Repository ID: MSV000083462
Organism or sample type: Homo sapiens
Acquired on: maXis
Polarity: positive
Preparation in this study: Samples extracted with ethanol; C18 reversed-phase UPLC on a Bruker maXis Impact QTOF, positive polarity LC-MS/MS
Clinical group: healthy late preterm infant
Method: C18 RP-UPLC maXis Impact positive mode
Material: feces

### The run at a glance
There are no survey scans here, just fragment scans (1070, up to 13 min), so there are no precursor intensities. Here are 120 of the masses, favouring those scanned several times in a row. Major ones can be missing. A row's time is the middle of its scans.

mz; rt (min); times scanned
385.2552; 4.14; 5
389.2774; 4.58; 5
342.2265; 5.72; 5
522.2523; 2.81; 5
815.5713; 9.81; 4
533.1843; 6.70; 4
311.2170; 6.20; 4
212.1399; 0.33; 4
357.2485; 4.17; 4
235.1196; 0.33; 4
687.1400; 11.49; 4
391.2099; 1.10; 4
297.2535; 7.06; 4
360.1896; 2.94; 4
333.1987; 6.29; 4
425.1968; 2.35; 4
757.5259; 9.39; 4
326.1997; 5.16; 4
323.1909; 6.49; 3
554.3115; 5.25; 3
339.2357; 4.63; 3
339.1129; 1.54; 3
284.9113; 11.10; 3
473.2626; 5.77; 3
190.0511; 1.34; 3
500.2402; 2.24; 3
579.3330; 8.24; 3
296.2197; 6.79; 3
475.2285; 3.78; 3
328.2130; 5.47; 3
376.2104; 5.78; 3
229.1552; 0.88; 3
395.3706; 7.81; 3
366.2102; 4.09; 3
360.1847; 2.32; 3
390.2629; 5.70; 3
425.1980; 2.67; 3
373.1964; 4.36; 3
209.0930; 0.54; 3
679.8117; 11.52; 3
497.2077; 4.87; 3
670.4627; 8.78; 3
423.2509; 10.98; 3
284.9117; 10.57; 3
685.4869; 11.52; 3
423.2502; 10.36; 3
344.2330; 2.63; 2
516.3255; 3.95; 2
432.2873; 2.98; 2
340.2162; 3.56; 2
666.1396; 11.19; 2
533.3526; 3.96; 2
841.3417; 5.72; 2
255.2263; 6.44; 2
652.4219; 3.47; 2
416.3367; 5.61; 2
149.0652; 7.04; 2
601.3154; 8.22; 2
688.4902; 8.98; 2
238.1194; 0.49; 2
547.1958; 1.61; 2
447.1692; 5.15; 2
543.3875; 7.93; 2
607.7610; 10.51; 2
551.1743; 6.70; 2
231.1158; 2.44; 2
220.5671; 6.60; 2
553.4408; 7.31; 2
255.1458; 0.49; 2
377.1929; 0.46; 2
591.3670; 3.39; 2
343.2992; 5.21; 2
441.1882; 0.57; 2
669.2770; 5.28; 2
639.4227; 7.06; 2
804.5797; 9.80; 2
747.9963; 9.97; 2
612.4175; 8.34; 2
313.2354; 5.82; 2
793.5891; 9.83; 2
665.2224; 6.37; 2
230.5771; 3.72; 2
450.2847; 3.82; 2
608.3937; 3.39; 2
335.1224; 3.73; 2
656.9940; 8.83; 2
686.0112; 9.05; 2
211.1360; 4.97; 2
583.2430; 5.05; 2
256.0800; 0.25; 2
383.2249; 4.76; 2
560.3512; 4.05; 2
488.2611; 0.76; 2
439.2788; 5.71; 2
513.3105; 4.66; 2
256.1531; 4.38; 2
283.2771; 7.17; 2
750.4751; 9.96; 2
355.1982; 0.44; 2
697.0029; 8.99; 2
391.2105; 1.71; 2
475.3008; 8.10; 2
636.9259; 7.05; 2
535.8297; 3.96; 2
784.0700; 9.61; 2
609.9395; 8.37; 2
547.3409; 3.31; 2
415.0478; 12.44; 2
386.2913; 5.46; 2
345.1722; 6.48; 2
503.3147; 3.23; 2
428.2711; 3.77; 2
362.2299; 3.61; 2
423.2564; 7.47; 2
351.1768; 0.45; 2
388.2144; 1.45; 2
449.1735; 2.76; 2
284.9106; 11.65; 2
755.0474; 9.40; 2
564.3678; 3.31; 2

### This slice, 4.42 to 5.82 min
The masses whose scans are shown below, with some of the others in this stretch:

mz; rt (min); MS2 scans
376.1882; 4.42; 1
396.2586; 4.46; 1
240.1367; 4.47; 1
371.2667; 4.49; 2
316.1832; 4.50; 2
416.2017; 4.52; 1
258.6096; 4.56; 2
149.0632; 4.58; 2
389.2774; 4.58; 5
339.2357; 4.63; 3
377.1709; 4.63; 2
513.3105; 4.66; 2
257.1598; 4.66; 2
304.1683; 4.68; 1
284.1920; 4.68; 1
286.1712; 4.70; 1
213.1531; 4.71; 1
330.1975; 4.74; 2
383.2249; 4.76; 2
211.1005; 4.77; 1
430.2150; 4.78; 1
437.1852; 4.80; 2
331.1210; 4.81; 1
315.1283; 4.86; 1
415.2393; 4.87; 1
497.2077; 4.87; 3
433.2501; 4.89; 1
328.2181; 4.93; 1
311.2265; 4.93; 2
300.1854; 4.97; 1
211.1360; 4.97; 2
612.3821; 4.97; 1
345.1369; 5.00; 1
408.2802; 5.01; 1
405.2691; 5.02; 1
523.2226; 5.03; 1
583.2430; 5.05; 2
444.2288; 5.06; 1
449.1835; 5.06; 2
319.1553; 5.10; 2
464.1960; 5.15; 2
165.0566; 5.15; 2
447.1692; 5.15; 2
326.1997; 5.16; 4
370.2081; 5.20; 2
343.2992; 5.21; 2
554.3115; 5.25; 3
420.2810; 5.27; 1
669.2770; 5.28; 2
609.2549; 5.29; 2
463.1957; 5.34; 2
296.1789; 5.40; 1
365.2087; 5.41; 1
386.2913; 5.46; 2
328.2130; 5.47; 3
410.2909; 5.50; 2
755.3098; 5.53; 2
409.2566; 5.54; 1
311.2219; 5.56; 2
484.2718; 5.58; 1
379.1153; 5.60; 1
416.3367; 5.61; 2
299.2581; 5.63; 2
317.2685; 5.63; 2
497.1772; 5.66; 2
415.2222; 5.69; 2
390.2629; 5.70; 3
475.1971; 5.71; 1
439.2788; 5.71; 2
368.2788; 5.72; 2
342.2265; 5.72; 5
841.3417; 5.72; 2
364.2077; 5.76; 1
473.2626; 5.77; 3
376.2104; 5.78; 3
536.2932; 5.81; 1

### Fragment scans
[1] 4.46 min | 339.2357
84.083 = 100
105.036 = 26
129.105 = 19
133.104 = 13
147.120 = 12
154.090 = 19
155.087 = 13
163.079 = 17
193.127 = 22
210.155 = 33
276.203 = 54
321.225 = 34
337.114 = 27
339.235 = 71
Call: Precursor loses H2O to 321.225.

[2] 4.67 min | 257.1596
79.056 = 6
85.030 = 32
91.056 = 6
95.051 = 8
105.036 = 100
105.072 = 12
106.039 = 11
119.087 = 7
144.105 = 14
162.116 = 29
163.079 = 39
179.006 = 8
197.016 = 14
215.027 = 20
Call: Small ions: 85.030 C4H5O2+, 79.056 C6H7+.

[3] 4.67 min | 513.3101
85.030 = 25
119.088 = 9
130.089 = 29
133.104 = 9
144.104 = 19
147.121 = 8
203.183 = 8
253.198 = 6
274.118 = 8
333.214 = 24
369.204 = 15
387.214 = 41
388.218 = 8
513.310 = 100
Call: Small ions: 85.030 C4H5O2+.

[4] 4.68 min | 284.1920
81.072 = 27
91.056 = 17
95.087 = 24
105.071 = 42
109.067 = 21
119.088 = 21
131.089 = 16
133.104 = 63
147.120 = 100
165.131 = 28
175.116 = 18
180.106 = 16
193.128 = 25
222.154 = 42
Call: Precursor loses C3H9NO2 to 193.128. Small ions: 95.087 C7H11+, 81.072 C6H9+.

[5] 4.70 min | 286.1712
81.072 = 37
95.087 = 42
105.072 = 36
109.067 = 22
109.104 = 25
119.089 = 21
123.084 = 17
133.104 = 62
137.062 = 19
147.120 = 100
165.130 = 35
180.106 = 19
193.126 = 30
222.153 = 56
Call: Precursor loses CH2O2 + H2O to 222.153. Small ions: 95.087 C7H11+, 81.072 C6H9+.

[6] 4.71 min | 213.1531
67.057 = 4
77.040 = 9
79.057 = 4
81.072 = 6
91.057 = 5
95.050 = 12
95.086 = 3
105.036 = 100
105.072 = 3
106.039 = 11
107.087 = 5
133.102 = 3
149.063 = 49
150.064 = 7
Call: Unknown.

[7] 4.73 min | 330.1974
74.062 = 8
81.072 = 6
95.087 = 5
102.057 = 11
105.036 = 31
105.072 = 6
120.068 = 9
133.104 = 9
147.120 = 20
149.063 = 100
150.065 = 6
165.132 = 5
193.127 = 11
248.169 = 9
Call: Small ions: 102.057 C4H8NO2+, 95.087 C7H11+, 81.072 C6H9+, 74.062 C3H8NO+.

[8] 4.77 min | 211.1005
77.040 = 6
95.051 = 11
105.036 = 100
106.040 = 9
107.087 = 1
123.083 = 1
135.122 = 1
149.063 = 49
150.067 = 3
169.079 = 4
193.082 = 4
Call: Formula candidates: C8H19O4S+ 0.34.

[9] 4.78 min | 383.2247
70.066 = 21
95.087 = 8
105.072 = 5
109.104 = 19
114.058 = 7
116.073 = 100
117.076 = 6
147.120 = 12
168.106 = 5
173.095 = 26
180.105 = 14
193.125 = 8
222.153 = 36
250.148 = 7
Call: Small ions: 116.073 C5H10NO2+, 95.087 C7H11+, 70.066 C4H8N+. Possible markers: 70.066 (proline immonium).

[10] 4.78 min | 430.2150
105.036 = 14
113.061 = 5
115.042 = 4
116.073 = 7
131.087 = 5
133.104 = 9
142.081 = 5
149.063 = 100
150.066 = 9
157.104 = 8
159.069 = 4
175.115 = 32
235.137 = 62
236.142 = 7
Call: Formula candidates: C23H32N3O3S+ 0.14.

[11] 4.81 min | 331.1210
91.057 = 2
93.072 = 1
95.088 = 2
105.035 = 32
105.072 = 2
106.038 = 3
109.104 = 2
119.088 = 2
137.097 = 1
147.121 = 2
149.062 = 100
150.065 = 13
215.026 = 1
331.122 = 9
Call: Best ion formula, uncertain: C18H19O6+. A better scan would help confirm this. Much of the strong signal is not assigned to this ion.

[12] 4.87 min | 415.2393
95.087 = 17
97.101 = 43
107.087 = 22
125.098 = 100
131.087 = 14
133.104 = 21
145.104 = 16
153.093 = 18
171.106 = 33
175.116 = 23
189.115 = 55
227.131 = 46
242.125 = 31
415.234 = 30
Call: Small ions: 107.087 C8H11+, 97.101 C7H13+, 95.087 C7H11+. Formula candidates: C19H35N4O4S+ 0.12.

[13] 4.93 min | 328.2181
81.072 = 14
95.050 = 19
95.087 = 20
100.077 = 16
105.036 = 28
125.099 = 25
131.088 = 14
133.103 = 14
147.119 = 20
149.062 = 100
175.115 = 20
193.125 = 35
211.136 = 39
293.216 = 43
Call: Small ions: 95.087 C7H11+, 81.072 C6H9+.

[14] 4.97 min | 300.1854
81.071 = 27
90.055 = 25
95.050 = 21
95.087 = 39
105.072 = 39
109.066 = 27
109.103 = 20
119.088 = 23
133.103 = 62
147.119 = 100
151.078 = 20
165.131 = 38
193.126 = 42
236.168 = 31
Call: Precursor loses CH2O2 + H2O to 236.168. Small ions: 109.103 C8H13+, 95.087 C7H11+, 90.055 C3H8NO2+, 81.071 C6H9+.

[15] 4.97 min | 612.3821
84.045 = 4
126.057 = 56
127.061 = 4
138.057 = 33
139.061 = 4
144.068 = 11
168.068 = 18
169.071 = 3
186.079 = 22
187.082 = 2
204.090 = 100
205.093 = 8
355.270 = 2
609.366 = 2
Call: The ion is C32H54NO10+. Much of the strong signal is not assigned to this ion.

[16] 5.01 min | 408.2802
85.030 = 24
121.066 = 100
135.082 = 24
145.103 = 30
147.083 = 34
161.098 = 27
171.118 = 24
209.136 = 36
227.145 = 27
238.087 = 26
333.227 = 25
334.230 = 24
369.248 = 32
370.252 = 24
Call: Small ions: 85.030 C4H5O2+.

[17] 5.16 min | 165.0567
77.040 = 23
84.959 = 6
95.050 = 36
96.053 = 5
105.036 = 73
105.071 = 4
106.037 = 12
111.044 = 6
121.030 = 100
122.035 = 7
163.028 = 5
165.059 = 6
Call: The ion is C9H9O3+.
Annotated peaks: 121.030 = C7H5O2+; 111.044 = C6H7O2+; 105.036 = C7H5O+; 95.050 = C6H7O+; 77.040 = C6H5+

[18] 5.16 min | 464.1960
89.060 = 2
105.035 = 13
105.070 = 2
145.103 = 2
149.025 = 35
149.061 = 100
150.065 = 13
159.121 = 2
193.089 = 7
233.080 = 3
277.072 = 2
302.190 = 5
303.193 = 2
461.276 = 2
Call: Ion C23H30NO9+, likely [M+NH4]+ of C23H26O9; structure open.
Ranked candidates for C23H26O9 [M+NH4]+: O=C(OCCOCCOC(=O)c1ccccc1C(=O)OCCOCCO)c1ccccc1 (in silico), p=23%; none of these, p=77%
Annotated peaks: 149.061 = C9H9O2+; 149.025 = C8H5O3+; 105.035 = C7H5O+

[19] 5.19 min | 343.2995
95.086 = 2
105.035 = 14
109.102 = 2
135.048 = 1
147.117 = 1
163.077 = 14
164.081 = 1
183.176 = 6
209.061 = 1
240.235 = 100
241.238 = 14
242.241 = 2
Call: The ion is C19H39N2O3+. Class: Carboxylic acids and derivatives.
Annotated peaks: 240.235 = C15H30NO+; 183.176 = C12H23O+; 163.077 = C10H11O2+; 105.035 = C7H5O+

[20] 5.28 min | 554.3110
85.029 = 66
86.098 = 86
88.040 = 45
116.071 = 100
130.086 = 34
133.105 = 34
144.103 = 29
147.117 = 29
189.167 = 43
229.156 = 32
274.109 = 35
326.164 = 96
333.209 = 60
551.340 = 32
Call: Small ions: 116.071 C5H10NO2+, 88.040 C3H6NO2+, 86.098 C5H12N+. Possible markers: 86.098 (leucine or isoleucine immonium). Formula candidates: C27H49NNaO7S+ 0.10.

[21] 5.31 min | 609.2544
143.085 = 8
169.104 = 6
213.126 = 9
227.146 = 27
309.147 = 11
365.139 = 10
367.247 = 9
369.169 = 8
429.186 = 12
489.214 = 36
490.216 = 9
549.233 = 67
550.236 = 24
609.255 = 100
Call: Ion C28H42NaO13+, likely [M+Na]+ of C28H42O13; structure open.
Annotated peaks: 609.255 = C28H42NaO13+ precursor; 429.186 = C22H30NaO7+; 369.169 = C20H26NaO5+; 365.139 = C13H26NaO10+; 227.146 = C16H19O+; 143.085 = C11H11+

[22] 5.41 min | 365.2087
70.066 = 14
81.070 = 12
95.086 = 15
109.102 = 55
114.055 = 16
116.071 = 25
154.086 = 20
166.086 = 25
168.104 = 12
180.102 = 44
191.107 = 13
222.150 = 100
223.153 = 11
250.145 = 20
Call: Ion C19H29N2O5+, likely [M+H]+ of C19H28N2O5; structure open.
Annotated peaks: 250.145 = C14H20NO3+; 222.150 = C13H20NO2+; 191.107 = C12H15O2+; 180.102 = C10H14NO2+; 168.104 = C9H14NO2+; 166.086 = C9H12NO2+; 154.086 = C8H12NO2+; 116.071 = C5H10NO2+; 114.055 = C5H8NO2+; 109.102 = C8H13+; 95.086 = C7H11+; 81.070 = C6H9+; 70.066 = C4H8N+

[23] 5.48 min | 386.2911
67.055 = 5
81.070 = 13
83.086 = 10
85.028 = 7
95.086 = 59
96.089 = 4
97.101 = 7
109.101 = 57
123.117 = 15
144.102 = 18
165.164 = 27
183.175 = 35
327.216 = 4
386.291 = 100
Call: Ion C21H40NO5+, likely [M+H]+ of C21H39NO5; structure open.
Annotated peaks: 386.291 = C21H40NO5+ precursor; 327.216 = C18H31O5+; 183.175 = C12H23O+; 165.164 = C12H21+; 144.102 = C7H14NO2+; 123.117 = C9H15+; 109.101 = C8H13+; 97.101 = C7H13+; 95.086 = C7H11+; 85.028 = C4H5O2+; 83.086 = C6H11+; 81.070 = C6H9+; 67.055 = C5H7+

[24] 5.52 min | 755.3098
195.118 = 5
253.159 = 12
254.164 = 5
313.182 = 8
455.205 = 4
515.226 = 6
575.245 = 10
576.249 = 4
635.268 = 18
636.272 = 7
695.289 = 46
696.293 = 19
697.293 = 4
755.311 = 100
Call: Precursor loses C2H4O2 to 695.289, C6H12O6 to 575.245.

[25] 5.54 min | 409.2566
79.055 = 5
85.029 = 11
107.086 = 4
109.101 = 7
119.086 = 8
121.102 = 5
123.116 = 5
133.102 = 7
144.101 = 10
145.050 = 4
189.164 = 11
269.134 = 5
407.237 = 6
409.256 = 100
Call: Best ion formula, uncertain: C23H37O6+. A better scan would help confirm this.
Annotated peaks: 409.256 = C23H37O6+ precursor; 189.164 = C14H21+; 145.050 = C6H9O4+; 133.102 = C10H13+; 123.116 = C9H15+; 121.102 = C9H13+; 119.086 = C9H11+; 109.101 = C8H13+; 107.086 = C8H11+; 85.029 = C4H5O2+; 79.055 = C6H7+

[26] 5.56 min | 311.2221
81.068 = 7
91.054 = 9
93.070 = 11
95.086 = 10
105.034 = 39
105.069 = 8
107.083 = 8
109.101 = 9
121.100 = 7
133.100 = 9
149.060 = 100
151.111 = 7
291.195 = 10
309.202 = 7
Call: Best ion formula, uncertain: C18H31O4+.
Annotated peaks: 151.111 = C10H15O+; 149.060 = C9H9O2+; 133.100 = C10H13+; 121.100 = C9H13+; 109.101 = C8H13+; 105.069 = C8H9+; 105.034 = C7H5O+; 95.086 = C7H11+; 93.070 = C7H9+; 91.054 = C7H7+; 81.068 = C6H9+

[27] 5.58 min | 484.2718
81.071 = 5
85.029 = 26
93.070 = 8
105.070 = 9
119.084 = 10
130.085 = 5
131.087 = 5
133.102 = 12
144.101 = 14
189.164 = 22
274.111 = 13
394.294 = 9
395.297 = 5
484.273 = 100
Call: Small ions: 81.071 C6H9+. Formula candidates: C25H42NO6S+ 0.41.

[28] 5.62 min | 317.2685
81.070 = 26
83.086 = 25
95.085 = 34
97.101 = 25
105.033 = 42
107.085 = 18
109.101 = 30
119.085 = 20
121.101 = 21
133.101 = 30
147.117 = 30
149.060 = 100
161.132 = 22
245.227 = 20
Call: The ion is C18H37O4+. Class: Fatty Acyls.
Annotated peaks: 245.227 = C18H29+; 161.132 = C12H17+; 147.117 = C11H15+; 133.101 = C10H13+; 121.101 = C9H13+; 119.085 = C9H11+; 109.101 = C8H13+; 107.085 = C8H11+; 97.101 = C7H13+; 95.085 = C7H11+; 83.086 = C6H11+; 81.070 = C6H9+

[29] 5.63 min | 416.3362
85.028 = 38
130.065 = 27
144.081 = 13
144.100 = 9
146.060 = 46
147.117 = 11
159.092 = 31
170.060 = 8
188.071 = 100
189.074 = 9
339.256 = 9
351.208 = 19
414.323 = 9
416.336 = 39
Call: The ion is C23H46NO5+. A better scan would help confirm this.

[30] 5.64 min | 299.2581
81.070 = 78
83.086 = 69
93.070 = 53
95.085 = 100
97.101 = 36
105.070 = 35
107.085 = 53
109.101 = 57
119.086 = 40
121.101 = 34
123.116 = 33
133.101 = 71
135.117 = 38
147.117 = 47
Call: A weak lead: FA 18:1;O, C18H34O3, [M+H]+.
Annotated peaks: 147.117 = C11H15+; 135.117 = C10H15+; 133.101 = C10H13+; 123.116 = C9H15+; 121.101 = C9H13+; 119.086 = C9H11+; 109.101 = C8H13+; 107.085 = C8H11+; 105.070 = C8H9+; 97.101 = C7H13+; 95.085 = C7H11+; 93.070 = C7H9+; 83.086 = C6H11+; 81.070 = C6H9+

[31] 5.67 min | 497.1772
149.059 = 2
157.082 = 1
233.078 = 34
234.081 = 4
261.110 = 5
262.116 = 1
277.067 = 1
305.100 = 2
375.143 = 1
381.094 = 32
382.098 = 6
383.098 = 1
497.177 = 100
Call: Ion C25H30NaO9+, likely [M+Na]+ of C25H30O9; structure open. Class: Benzene and substituted derivatives.
Annotated peaks: 497.177 = C25H30NaO9+ precursor; 381.094 = C19H18NaO7+; 233.078 = C11H14NaO4+

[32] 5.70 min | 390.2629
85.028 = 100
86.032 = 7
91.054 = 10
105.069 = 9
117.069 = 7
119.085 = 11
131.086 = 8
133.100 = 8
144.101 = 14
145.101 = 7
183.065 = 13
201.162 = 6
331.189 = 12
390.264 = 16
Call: Best ion formula, uncertain: C21H37NNaO4+. Class: Fatty Acyls. This ion alone may not settle the call.
Annotated peaks: 390.264 = C21H37NNaO4+ precursor; 331.189 = C18H28NaO4+; 183.065 = C9H11O4+; 144.101 = C7H14NO2+; 131.086 = C10H11+; 91.054 = C7H7+; 85.028 = C4H5O2+

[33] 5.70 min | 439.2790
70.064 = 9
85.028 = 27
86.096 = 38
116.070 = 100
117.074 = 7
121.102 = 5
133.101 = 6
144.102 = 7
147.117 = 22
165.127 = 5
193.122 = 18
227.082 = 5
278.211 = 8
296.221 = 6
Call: Best ion formula, uncertain: C23H39N2O6+.
Ranked candidates for C23H38N2O6 [M+H]+: CCC(C)C(NC(=O)CC1CCC(=O)C1CCCCCO)C(=O)N1CCCC1C(=O)O (in silico), p=17%; none of these, p=83%
Annotated peaks: 296.221 = C17H30NO3+; 278.211 = C17H28NO2+; 227.082 = C13H11N2O2+; 193.122 = C12H17O2+; 165.127 = C11H17O+; 147.117 = C11H15+; 144.102 = C7H14NO2+; 133.101 = C10H13+; 121.102 = C9H13+; 116.070 = C5H10NO2+; 86.096 = C5H12N+; 85.028 = C4H5O2+; 70.064 = C4H8N+

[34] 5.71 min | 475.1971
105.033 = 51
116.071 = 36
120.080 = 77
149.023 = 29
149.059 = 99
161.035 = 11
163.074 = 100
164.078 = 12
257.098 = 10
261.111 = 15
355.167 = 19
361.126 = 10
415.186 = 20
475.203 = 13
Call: Elutes with scan 31, and the two masses fit one molecule, C25H30O9, as [M+Na]+ there and [M+H]+ here. Going by this scan only: Small ions: 116.071 C5H10NO2+.

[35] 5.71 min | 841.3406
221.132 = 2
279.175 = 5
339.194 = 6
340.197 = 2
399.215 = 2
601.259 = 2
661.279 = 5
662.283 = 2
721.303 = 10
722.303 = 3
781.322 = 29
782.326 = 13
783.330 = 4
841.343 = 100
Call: Precursor loses C2H4O2 to 781.322, C6H12O6 to 661.279.

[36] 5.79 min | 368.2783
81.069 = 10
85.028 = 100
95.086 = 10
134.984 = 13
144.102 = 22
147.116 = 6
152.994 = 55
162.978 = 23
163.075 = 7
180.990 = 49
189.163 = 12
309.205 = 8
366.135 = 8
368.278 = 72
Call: [M+H]+ of CAR 14:2, C21H37NO4 (rule-based lipid annotation). The chain is known only by its carbons and double bonds.
Annotated peaks: 368.278 = C21H38NO4+ precursor; 309.205 = C18H29O4+; 189.163 = C14H21+; 163.075 = C10H11O2+; 147.116 = C11H15+; 144.102 = C7H14NO2+; 95.086 = C7H11+; 85.028 = C4H5O2+; 81.069 = C6H9+

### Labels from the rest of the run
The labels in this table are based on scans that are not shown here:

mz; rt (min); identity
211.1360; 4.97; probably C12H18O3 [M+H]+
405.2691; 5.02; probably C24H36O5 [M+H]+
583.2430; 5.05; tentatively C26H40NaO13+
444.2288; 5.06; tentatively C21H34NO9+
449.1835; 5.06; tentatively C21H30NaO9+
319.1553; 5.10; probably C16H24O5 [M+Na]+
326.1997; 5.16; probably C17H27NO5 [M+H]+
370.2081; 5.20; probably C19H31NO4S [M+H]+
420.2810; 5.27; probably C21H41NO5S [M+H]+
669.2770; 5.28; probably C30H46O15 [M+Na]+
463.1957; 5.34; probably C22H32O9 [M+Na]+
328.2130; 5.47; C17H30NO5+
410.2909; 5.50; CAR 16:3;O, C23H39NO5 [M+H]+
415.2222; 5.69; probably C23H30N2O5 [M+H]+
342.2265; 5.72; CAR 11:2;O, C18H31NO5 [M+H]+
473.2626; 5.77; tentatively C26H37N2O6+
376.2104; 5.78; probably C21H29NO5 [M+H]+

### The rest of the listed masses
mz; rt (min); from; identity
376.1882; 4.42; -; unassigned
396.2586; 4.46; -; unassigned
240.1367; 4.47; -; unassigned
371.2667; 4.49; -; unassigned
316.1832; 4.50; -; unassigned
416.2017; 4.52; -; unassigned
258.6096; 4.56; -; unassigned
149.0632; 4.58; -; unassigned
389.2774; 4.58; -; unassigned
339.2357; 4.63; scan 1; unassigned
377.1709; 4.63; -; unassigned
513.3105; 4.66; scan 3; unassigned
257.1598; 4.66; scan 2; unassigned
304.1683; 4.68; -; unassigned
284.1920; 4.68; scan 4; unassigned
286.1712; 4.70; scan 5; unassigned
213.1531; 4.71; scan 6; unassigned
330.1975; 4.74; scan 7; unassigned
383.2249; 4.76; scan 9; unassigned
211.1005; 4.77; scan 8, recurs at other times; unassigned (perhaps background, or a peak's tail)
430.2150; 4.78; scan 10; unassigned
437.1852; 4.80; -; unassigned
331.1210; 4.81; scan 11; tentatively C18H19O6+ (the spectrum may be mixed)
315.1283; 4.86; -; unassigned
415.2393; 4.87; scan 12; unassigned
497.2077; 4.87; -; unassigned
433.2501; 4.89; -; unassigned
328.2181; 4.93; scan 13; unassigned
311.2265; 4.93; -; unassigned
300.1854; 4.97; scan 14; unassigned
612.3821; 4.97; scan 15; probably C32H54NO10+ (the spectrum may be mixed)
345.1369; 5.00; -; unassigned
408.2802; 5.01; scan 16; unassigned
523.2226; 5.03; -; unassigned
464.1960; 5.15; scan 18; probably C23H26O9 [M+NH4]+
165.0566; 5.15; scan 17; C9H9O3+
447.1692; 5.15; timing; probably [M+H]+ of the molecule that gives 464.1960 (C23H26O9)
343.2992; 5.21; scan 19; C19H39N2O3+
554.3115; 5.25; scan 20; unassigned
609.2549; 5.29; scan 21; probably C28H42O13 [M+Na]+
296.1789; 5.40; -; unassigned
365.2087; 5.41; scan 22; probably C19H28N2O5 [M+H]+
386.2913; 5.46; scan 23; probably C21H39NO5 [M+H]+
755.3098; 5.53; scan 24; unassigned
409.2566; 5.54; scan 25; tentatively C23H37O6+
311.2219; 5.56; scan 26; tentatively C18H31O4+
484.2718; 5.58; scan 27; unassigned
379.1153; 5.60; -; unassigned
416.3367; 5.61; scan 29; probably C23H46NO5+
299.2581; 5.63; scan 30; tentatively FA 18:1;O, C18H34O3 [M+H]+
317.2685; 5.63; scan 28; C18H37O4+
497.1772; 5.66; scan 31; probably C25H30O9 [M+Na]+
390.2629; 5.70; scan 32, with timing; probably [M+Na]+ of the molecule that gives 368.2788 (CAR 14:2)
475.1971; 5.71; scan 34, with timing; probably [M+H]+ of the molecule that gives 497.1772 (C25H30O9)
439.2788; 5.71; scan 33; tentatively C23H39N2O6+
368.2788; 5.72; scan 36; CAR 14:2, C21H37NO4 [M+H]+
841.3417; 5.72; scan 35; unassigned
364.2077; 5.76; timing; probably [M+Na]+ of the molecule that gives 342.2265 (CAR 11:2;O)
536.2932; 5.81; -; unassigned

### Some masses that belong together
- At 5.15 min, 2 masses probably come from one molecule, C23H26O9: 464.1960 [M+NH4]+ and 447.1692 [M+H]+.
- At 5.66 min, 2 masses probably come from one molecule, C25H30O9: 497.1772 [M+Na]+ and 475.1971 [M+H]+.
- At 5.72 min, 2 masses probably come from one molecule, CAR 14:2 (C21H37NO4): 368.2788 [M+H]+ and 390.2629 [M+Na]+.
- At 5.72 min, 2 masses probably come from one molecule, CAR 11:2;O (C18H31NO5): 342.2265 [M+H]+ and 364.2077 [M+Na]+.